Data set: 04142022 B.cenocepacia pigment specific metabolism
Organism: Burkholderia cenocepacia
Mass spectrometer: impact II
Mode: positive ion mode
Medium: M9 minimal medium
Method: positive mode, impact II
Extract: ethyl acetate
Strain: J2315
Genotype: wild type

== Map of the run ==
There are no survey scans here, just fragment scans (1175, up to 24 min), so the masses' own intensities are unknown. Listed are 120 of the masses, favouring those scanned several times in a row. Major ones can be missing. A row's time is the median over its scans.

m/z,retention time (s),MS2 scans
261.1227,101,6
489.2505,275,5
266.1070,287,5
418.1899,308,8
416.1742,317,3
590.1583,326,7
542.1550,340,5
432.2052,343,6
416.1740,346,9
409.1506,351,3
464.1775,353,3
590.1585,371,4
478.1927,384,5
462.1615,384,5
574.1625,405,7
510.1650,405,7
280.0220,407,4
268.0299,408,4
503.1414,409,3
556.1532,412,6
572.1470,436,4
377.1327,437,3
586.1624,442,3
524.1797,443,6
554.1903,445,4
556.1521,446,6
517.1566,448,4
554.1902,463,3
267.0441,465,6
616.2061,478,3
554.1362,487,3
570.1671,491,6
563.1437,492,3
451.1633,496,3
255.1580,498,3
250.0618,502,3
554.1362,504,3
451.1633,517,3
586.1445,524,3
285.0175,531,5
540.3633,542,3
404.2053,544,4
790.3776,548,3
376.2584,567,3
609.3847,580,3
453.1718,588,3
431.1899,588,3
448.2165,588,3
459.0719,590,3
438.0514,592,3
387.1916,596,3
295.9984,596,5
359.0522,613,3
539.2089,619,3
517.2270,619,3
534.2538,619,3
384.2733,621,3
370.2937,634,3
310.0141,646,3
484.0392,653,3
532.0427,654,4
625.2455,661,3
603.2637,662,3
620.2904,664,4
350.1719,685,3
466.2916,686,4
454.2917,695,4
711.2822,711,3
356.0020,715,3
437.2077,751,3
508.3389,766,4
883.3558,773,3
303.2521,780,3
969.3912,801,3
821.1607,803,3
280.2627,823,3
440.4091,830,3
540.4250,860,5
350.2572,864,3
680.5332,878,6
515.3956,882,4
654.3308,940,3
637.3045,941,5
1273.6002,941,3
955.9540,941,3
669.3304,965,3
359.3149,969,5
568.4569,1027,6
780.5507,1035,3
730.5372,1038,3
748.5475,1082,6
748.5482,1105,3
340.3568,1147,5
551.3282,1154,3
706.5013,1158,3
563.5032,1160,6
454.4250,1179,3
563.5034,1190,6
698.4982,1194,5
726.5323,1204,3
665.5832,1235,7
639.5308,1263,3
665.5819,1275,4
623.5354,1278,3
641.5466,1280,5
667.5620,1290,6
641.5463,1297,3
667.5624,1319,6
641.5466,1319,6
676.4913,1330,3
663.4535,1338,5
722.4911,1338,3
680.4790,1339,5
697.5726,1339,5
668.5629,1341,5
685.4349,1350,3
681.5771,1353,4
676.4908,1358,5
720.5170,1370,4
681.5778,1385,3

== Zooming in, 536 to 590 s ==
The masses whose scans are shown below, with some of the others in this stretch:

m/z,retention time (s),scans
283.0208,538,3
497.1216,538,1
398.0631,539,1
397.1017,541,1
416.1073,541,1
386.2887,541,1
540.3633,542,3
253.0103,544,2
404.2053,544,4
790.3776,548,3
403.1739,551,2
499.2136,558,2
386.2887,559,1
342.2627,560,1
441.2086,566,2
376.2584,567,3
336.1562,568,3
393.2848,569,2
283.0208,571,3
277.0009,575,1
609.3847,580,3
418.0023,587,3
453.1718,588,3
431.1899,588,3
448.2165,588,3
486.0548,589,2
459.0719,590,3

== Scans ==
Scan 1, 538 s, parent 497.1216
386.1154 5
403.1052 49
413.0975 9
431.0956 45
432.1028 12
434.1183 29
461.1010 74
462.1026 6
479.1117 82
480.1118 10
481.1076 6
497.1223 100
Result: Precursor loses H2O to 479.1117, 2 H2O to 461.1010. Formula: undetermined. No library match.

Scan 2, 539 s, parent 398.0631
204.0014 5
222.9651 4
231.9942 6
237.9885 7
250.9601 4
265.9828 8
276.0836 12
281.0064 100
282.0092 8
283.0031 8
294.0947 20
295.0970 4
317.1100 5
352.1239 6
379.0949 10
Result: Ranked ion formulas (unconfirmed): C15H16N3O8S+, score 0.13. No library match.

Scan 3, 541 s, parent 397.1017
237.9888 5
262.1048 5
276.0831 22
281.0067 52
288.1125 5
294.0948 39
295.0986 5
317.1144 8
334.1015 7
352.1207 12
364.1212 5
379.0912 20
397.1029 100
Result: Precursor loses H2O to 379.0912. Ranked ion formulas (unconfirmed): C21H18FN2O3S+, score 0.18; C15H22N2NaO7S+, score 0.18; C12H21N4O9S+, score 0.16. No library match.

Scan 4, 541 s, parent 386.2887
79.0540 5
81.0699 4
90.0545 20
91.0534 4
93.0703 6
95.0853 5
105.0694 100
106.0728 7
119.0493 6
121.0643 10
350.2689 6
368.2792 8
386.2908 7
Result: Likely formula C21H39NO5 ([M+H]+, ion C21H40NO5+).
Peak assignments: 79.0540 C6H7+; 90.0545 C3H8NO2+; 93.0703 C7H9+; 95.0853 C7H11+; 105.0694 C8H9+; 119.0493 C8H7O+; 121.0643 C8H9O+; 350.2689 C21H36NO3+ loss of 2 H2O; 368.2792 C21H38NO4+ loss of H2O; 386.2908 precursor

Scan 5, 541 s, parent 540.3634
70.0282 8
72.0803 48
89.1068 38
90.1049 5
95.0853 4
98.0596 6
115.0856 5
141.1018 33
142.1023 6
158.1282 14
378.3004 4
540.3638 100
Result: Small ions: 115.0856 C5H11N2O+, 95.0853 C7H11+, 89.1068 C4H13N2+, 72.0803 C4H10N+, 70.0282 C3H4NO+. Ranked ion formulas (unconfirmed): C28H50N3O7+, score 0.30. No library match.

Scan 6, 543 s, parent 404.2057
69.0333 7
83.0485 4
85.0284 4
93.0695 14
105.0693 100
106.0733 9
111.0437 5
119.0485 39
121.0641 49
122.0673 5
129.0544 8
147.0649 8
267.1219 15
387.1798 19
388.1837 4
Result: Likely formula C22H26O6 ([M+NH4]+, ion C22H30NO6+).
Chance of each structure for C22H26O6 [M+NH4]+: Cc1ccc(C2OC3COC(c4ccc(C)cc4)OC3C(C(O)CO)O2)cc1, p=0.47; Cc1cccc(C2OC3COC(c4cccc(C)c4)OC3C(C(O)CO)O2)c1, p=0.06; Cc1ccccc1C1OC2COC(c3ccccc3C)OC2C(C(O)CO)O1, p=0.05; Cc1ccc(C2OCC(C3OC(c4ccc(C)cc4)OC3C(O)CO)O2)cc1, p=0.04; something else, p=0.38
Peak assignments: 69.0333 C4H5O+; 83.0485 C5H7O+; 93.0695 C7H9+; 105.0693 C8H9+; 111.0437 C6H7O2+; 119.0485 C8H7O+; 121.0641 C8H9O+; 129.0544 C6H9O3+; 147.0649 C6H11O4+; 267.1219 C14H19O5+; 387.1798 C22H27O6+ loss of NH3

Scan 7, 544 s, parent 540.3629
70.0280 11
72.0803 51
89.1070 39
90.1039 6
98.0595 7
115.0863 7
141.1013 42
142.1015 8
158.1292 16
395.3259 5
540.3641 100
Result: Small ions: 115.0863 C5H11N2O+, 89.1070 C4H13N2+, 72.0803 C4H10N+, 70.0280 C3H4NO+. Ranked ion formulas (unconfirmed): C28H50N3O7+, score 0.20. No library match.

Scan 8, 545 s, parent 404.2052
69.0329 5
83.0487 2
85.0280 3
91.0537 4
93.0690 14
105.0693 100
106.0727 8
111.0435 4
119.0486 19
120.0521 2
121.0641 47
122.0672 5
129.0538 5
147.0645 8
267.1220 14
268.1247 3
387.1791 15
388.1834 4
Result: The ion is C22H30NO6+.
Peak assignments: 69.0329 C4H5O+; 91.0537 C7H7+; 93.0690 C7H9+; 105.0693 C8H9+; 111.0435 C6H7O2+; 119.0486 C8H7O+; 121.0641 C8H9O+; 129.0538 C6H9O3+; 147.0645 C6H11O4+; 267.1220 C14H19O5+; 387.1791 C22H27O6+ loss of NH3

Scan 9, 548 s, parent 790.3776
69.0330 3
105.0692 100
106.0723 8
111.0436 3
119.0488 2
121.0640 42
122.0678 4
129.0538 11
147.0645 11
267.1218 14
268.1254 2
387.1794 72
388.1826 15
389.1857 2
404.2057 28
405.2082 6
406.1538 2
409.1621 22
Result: Elutes with scan 6, and together they fit one molecule, C22H26O6, as [M+NH4]+ there and [2M+NH4]+ here. The ion is then C44H56NO12+.
Peak assignments: 105.0692 C8H9+; 121.0640 C8H9O+; 129.0538 C6H9O3+; 147.0645 C6H11O4+; 267.1218 C14H19O5+; 387.1794 C22H27O6+; 404.2057 C22H30NO6+; 409.1621 C24H25O6+

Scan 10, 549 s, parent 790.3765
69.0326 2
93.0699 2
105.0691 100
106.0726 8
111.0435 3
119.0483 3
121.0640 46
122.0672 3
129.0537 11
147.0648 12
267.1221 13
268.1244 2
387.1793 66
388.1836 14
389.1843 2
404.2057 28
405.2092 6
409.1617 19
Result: Elutes with scan 6, and the two masses fit one molecule, C22H26O6, as [M+NH4]+ there and [2M+NH4]+ here. The ion is then C44H56NO12+.
Peak assignments: 105.0691 C8H9+; 121.0640 C8H9O+; 129.0537 C6H9O3+; 147.0648 C6H11O4+; 267.1221 C14H19O5+; 387.1793 C22H27O6+; 404.2057 C22H30NO6+; 409.1617 C24H25O6+

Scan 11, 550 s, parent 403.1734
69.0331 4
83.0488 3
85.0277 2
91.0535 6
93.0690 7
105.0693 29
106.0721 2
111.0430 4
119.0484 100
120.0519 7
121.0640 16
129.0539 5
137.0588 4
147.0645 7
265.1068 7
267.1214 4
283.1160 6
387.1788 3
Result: Likely formula C22H26O7 ([M+H]+, ion C22H27O7+). Likely class: Benzene and substituted derivatives.
Chance of each structure for C22H26O7 [M+H]+: Cc1ccc(C2OC3COC(c4ccc(CO)cc4)OC3C(C(O)CO)O2)cc1 (in silico), p=0.06; Cc1ccc(C2OCC3OC(c4ccc(CO)cc4)OC(C(O)CO)C3O2)cc1 (in silico), p=0.04; Cc1ccc(C(=O)OCC(O)C(O)C(O)C2COC(c3ccc(C)cc3)O2)cc1 (in silico), p=0.04; something else, p=0.86
Peak assignments: 69.0331 C4H5O+; 91.0535 C7H7+; 93.0690 C7H9+; 105.0693 C8H9+; 119.0484 C8H7O+; 121.0640 C8H9O+; 129.0539 C6H9O3+; 137.0588 C8H9O2+; 147.0645 C6H11O4+; 265.1068 C14H17O5+; 283.1160 C14H19O6+

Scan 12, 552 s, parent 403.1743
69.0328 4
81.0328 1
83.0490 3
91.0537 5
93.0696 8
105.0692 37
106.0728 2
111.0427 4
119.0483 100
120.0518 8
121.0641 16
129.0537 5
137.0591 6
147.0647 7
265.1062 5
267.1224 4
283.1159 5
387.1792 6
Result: Likely formula C22H26O7 ([M+H]+, ion C22H27O7+). Likely class: Benzene and substituted derivatives.
Chance of each structure for C22H26O7 [M+H]+: Cc1ccc(C2OC3COC(c4ccc(CO)cc4)OC3C(C(O)CO)O2)cc1 (in silico), p=0.06; Cc1ccc(C2OCC3OC(c4ccc(CO)cc4)OC(C(O)CO)C3O2)cc1 (in silico), p=0.04; Cc1ccc(C(=O)OCC(O)C(O)C(O)C2COC(c3ccc(C)cc3)O2)cc1 (in silico), p=0.04; something else, p=0.86
Peak assignments: 91.0537 C7H7+; 93.0696 C7H9+; 105.0692 C8H9+; 119.0483 C8H7O+; 121.0641 C8H9O+; 129.0537 C6H9O3+; 137.0591 C8H9O2+; 147.0647 C6H11O4+; 265.1062 C14H17O5+; 283.1159 C14H19O6+

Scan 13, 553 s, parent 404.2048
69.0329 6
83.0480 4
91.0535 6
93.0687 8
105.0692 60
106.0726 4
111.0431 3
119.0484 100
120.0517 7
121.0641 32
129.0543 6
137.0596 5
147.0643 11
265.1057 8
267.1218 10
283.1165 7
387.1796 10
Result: Likely formula C22H26O6 ([M+NH4]+, ion C22H30NO6+).
Chance of each structure for C22H26O6 [M+NH4]+: Cc1ccc(C2OC3COC(c4ccc(C)cc4)OC3C(C(O)CO)O2)cc1, p=0.44; Cc1ccc(C2OCC(C(O)C(O)C3COC(c4ccc(C)cc4)O3)O2)cc1, p=0.07; Cc1ccc(C2OCC(C3OC(c4ccc(C)cc4)OC3C(O)CO)O2)cc1, p=0.04; Cc1cccc(C2OC3COC(c4cccc(C)c4)OC3C(C(O)CO)O2)c1, p=0.03; something else, p=0.42
Peak assignments: 69.0329 C4H5O+; 91.0535 C7H7+; 93.0687 C7H9+; 105.0692 C8H9+; 119.0484 C8H7O+; 121.0641 C8H9O+; 129.0543 C6H9O3+; 137.0596 C8H9O2+; 147.0643 C6H11O4+; 265.1057 C14H17O5+; 267.1218 C14H19O5+; 283.1165 C14H19O6+; 387.1796 C22H27O6+ loss of NH3

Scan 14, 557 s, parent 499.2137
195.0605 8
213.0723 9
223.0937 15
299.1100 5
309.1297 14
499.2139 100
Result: Likely formula C22H36O11 ([M+Na]+, ion C22H36NaO11+). Likely class: Carboxylic acids and derivatives.
Chance of each structure for C22H36O11 [M+Na]+: CCOC(=O)CC(C)OC(=O)CC(C)OC(=O)CC(C)OC(=O)CC(C)OC(=O)CC(C)O (in silico), p=0.20; something else, p=0.80
Peak assignments: 213.0723 C8H14NaO5+; 223.0937 C10H16NaO4+; 309.1297 C14H22NaO6+; 499.2139 precursor

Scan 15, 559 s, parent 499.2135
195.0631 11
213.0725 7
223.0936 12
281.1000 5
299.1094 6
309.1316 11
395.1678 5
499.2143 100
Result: Likely formula C22H36O11 ([M+Na]+, ion C22H36NaO11+). Likely class: Carboxylic acids and derivatives.
Chance of each structure for C22H36O11 [M+Na]+: CCOC(=O)CC(C)OC(=O)CC(C)OC(=O)CC(C)OC(=O)CC(C)OC(=O)CC(C)O (in silico), p=0.20; something else, p=0.80
Peak assignments: 195.0631 C8H12NaO4+; 213.0725 C8H14NaO5+; 223.0936 C10H16NaO4+; 499.2143 precursor

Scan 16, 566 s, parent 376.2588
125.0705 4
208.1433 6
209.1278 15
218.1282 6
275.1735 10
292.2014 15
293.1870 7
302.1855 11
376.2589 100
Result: [M+H]+ of C21H33N3O3; best candidate, uncertain: CC(C)(C)C(=O)Nc1cc(NC(=O)C(C)(C)C)cc(NC(=O)C(C)(C)C)c1. Likely class: Benzene and substituted derivatives.
Chance of each structure for C21H33N3O3 [M+H]+: CC(C)(C)C(=O)Nc1cc(NC(=O)C(C)(C)C)cc(NC(=O)C(C)(C)C)c1, p=0.70; something else, p=0.30
Peak assignments: 125.0705 C6H9N2O+; 208.1433 C11H18N3O+; 209.1278 C11H17N2O2+; 218.1282 C12H16N3O+; 275.1735 C16H23N2O2+; 292.2014 C16H26N3O2+ loss of C5H8O; 302.1855 C17H24N3O2+ loss of C4H10O; 376.2589 precursor

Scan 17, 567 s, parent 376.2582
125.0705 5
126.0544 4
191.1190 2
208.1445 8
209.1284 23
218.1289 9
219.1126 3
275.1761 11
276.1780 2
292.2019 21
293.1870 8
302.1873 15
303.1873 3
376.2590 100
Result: Likely CC(C)(C)C(=O)Nc1cc(NC(=O)C(C)(C)C)cc(NC(=O)C(C)(C)C)c1 (C21H33N3O3, [M+H]+). Likely class: Benzene and substituted derivatives.
Chance of each structure for C21H33N3O3 [M+H]+: CC(C)(C)C(=O)Nc1cc(NC(=O)C(C)(C)C)cc(NC(=O)C(C)(C)C)c1, p=0.71; something else, p=0.29
Peak assignments: 125.0705 C6H9N2O+; 126.0544 C6H8NO2+; 208.1445 C11H18N3O+; 209.1284 C11H17N2O2+; 218.1289 C12H16N3O+; 219.1126 C12H15N2O2+; 275.1761 C16H23N2O2+ from *c1cc(NC(=O)C(C)(C)C)cc(NC(=O)C(C)(C)C)c1; 292.2019 C16H26N3O2+ from *Nc1cc(NC(=O)C(C)(C)C)cc(NC(=O)C(C)(C)C)c1; 302.1873 C19H26O3+•; 376.2590 precursor

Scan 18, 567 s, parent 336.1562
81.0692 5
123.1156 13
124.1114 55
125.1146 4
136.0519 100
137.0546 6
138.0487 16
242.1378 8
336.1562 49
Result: Ion formula probably C15H27ClNO5+.
Chance of each structure for C15H26ClNO5 [M+H]+: CC1(C)CC(OC(=O)CCC(=O)O)CC(C)(C)N1OCCCl (in silico), p=0.15; something else, p=0.85
Peak assignments: 81.0692 C6H9+; 123.1156 C9H15+; 124.1114 C8H14N+; 136.0519 C5H11ClNO+; 242.1378 C12H20NO4+ loss of C3H7ClO; 336.1562 precursor

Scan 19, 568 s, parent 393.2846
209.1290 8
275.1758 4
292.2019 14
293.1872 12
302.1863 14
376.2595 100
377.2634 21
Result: Elutes with scan 17, and together they fit one molecule, C21H33N3O3, as [M+H]+ there and [M+NH4]+ here. [M+NH4]+ of C21H33N3O3; best candidate, uncertain: CC(C)(C)C(=O)Nc1cc(NC(=O)C(C)(C)C)cc(NC(=O)C(C)(C)C)c1. Likely class: Benzene and substituted derivatives.
Chance of each structure for C21H33N3O3 [M+NH4]+: CC(C)(C)C(=O)Nc1cc(NC(=O)C(C)(C)C)cc(NC(=O)C(C)(C)C)c1, p=0.67; N-[3,5-bis(2-methylbutanoylamino)phenyl]-2-methylbutanamide, CCC(C)C(=O)Nc1cc(NC(=O)C(C)CC)cc(NC(=O)C(C)CC)c1, p=0.05; something else, p=0.28
Peak assignments: 292.2019 C16H26N3O2+; 293.1872 C19H23N3+•; 302.1863 C19H26O3+•; 376.2595 C21H34N3O3+ loss of NH3

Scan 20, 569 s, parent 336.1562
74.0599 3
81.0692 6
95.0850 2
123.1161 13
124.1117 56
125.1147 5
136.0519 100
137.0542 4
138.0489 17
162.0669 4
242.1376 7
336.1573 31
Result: Ion formula probably C15H27ClNO5+.
Chance of each structure for C15H26ClNO5 [M+H]+: CC1(C)CC(OC(=O)CCC(=O)O)CC(C)(C)N1OCCCl (in silico), p=0.15; something else, p=0.85
Peak assignments: 81.0692 C6H9+; 123.1161 C9H15+; 124.1117 C8H14N+; 136.0519 C5H11ClNO+; 242.1376 C12H20NO4+ loss of C3H7ClO; 336.1573 precursor

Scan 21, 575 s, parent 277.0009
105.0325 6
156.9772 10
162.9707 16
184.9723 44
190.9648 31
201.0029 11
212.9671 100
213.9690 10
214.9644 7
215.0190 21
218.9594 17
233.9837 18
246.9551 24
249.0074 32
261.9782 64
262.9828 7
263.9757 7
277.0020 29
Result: Likely inorganic or metal-containing ion.

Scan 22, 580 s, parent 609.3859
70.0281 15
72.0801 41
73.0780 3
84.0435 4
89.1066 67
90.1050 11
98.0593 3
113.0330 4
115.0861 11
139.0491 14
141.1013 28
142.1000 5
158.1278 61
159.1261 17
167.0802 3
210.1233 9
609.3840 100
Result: Small ions: 158.1278 C7H16N3O+, 139.0491 C6H7N2O2+, 115.0861 C5H11N2O+, 89.1066 C4H13N2+, 84.0435 C4H6NO+, 72.0801 C4H10N+, 70.0281 C3H4NO+. Formula: undetermined. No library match.

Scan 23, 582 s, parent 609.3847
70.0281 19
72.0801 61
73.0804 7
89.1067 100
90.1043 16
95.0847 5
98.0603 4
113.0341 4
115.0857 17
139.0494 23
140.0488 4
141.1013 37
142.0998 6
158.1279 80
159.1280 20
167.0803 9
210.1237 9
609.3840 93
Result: Small ions: 158.1279 C7H16N3O+, 139.0494 C6H7N2O2+, 115.0857 C5H11N2O+, 89.1067 C4H13N2+, 72.0801 C4H10N+, 70.0281 C3H4NO+. Formula: undetermined. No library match.

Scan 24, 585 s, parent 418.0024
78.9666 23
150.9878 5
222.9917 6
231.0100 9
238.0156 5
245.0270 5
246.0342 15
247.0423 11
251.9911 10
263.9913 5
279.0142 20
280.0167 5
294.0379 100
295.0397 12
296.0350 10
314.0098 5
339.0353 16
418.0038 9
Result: Ranked ion formulas (unconfirmed): C18H12NO7S2+, score 0.11. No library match.

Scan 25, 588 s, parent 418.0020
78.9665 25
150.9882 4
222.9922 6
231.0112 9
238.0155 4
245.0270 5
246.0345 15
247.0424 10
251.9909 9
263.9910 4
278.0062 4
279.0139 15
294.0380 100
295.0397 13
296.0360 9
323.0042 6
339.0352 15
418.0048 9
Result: Ranked ion formulas (unconfirmed): C18H12NO7S2+, score 0.09. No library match.

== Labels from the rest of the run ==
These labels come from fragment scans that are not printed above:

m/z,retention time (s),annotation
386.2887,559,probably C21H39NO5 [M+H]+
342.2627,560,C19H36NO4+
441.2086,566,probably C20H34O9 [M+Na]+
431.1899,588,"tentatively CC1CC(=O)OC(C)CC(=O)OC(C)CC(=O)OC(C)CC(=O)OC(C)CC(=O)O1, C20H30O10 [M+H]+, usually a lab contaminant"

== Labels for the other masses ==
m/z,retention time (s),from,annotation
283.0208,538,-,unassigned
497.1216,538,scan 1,unassigned
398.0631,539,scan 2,unassigned
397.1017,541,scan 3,unassigned
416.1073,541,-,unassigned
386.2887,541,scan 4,probably C21H39NO5 [M+H]+
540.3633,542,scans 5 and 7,unassigned
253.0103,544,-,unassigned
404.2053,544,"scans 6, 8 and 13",probably C22H26O6 [M+NH4]+
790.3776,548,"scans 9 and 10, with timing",probably [2M+NH4]+ of the molecule that gives 404.2053 (C22H26O6)
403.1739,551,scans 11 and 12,probably C22H26O7 [M+H]+
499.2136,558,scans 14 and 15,probably C22H36O11 [M+Na]+
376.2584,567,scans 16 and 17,"likely CC(C)(C)C(=O)Nc1cc(NC(=O)C(C)(C)C)cc(NC(=O)C(C)(C)C)c1, C21H33N3O3 [M+H]+, usually a lab contaminant"
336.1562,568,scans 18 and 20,tentatively C15H27ClNO5+
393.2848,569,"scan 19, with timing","probably [M+NH4]+ of the molecule that gives 376.2584 (C21H33N3O3), usually a lab contaminant"
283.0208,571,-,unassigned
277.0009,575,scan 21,probably an inorganic or metal-containing ion
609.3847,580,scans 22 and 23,unassigned
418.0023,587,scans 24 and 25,unassigned
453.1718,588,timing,"probably [M+Na]+ of the molecule that gives 431.1899 (C20H30O10), usually a lab contaminant"
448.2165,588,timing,"probably [M+NH4]+ of the molecule that gives 431.1899 (C20H30O10), usually a lab contaminant"
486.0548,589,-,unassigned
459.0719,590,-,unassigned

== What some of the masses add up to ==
- At 544 s, 2 masses probably come from one molecule, C22H26O6: 404.2053 [M+NH4]+ and 790.3776 [2M+NH4]+.
- At 567 s, 2 masses probably come from one molecule, likely CC(C)(C)C(=O)Nc1cc(NC(=O)C(C)(C)C)cc(NC(=O)C(C)(C)C)c1 (C21H33N3O3), usually a lab contaminant: 376.2584 [M+H]+ and 393.2848 [M+NH4]+.
- At 588 s, 3 masses probably come from one molecule, tentatively CC1CC(=O)OC(C)CC(=O)OC(C)CC(=O)OC(C)CC(=O)OC(C)CC(=O)O1 (C20H30O10), usually a lab contaminant: 431.1899 [M+H]+, 453.1718 [M+Na]+ and 448.2165 [M+NH4]+.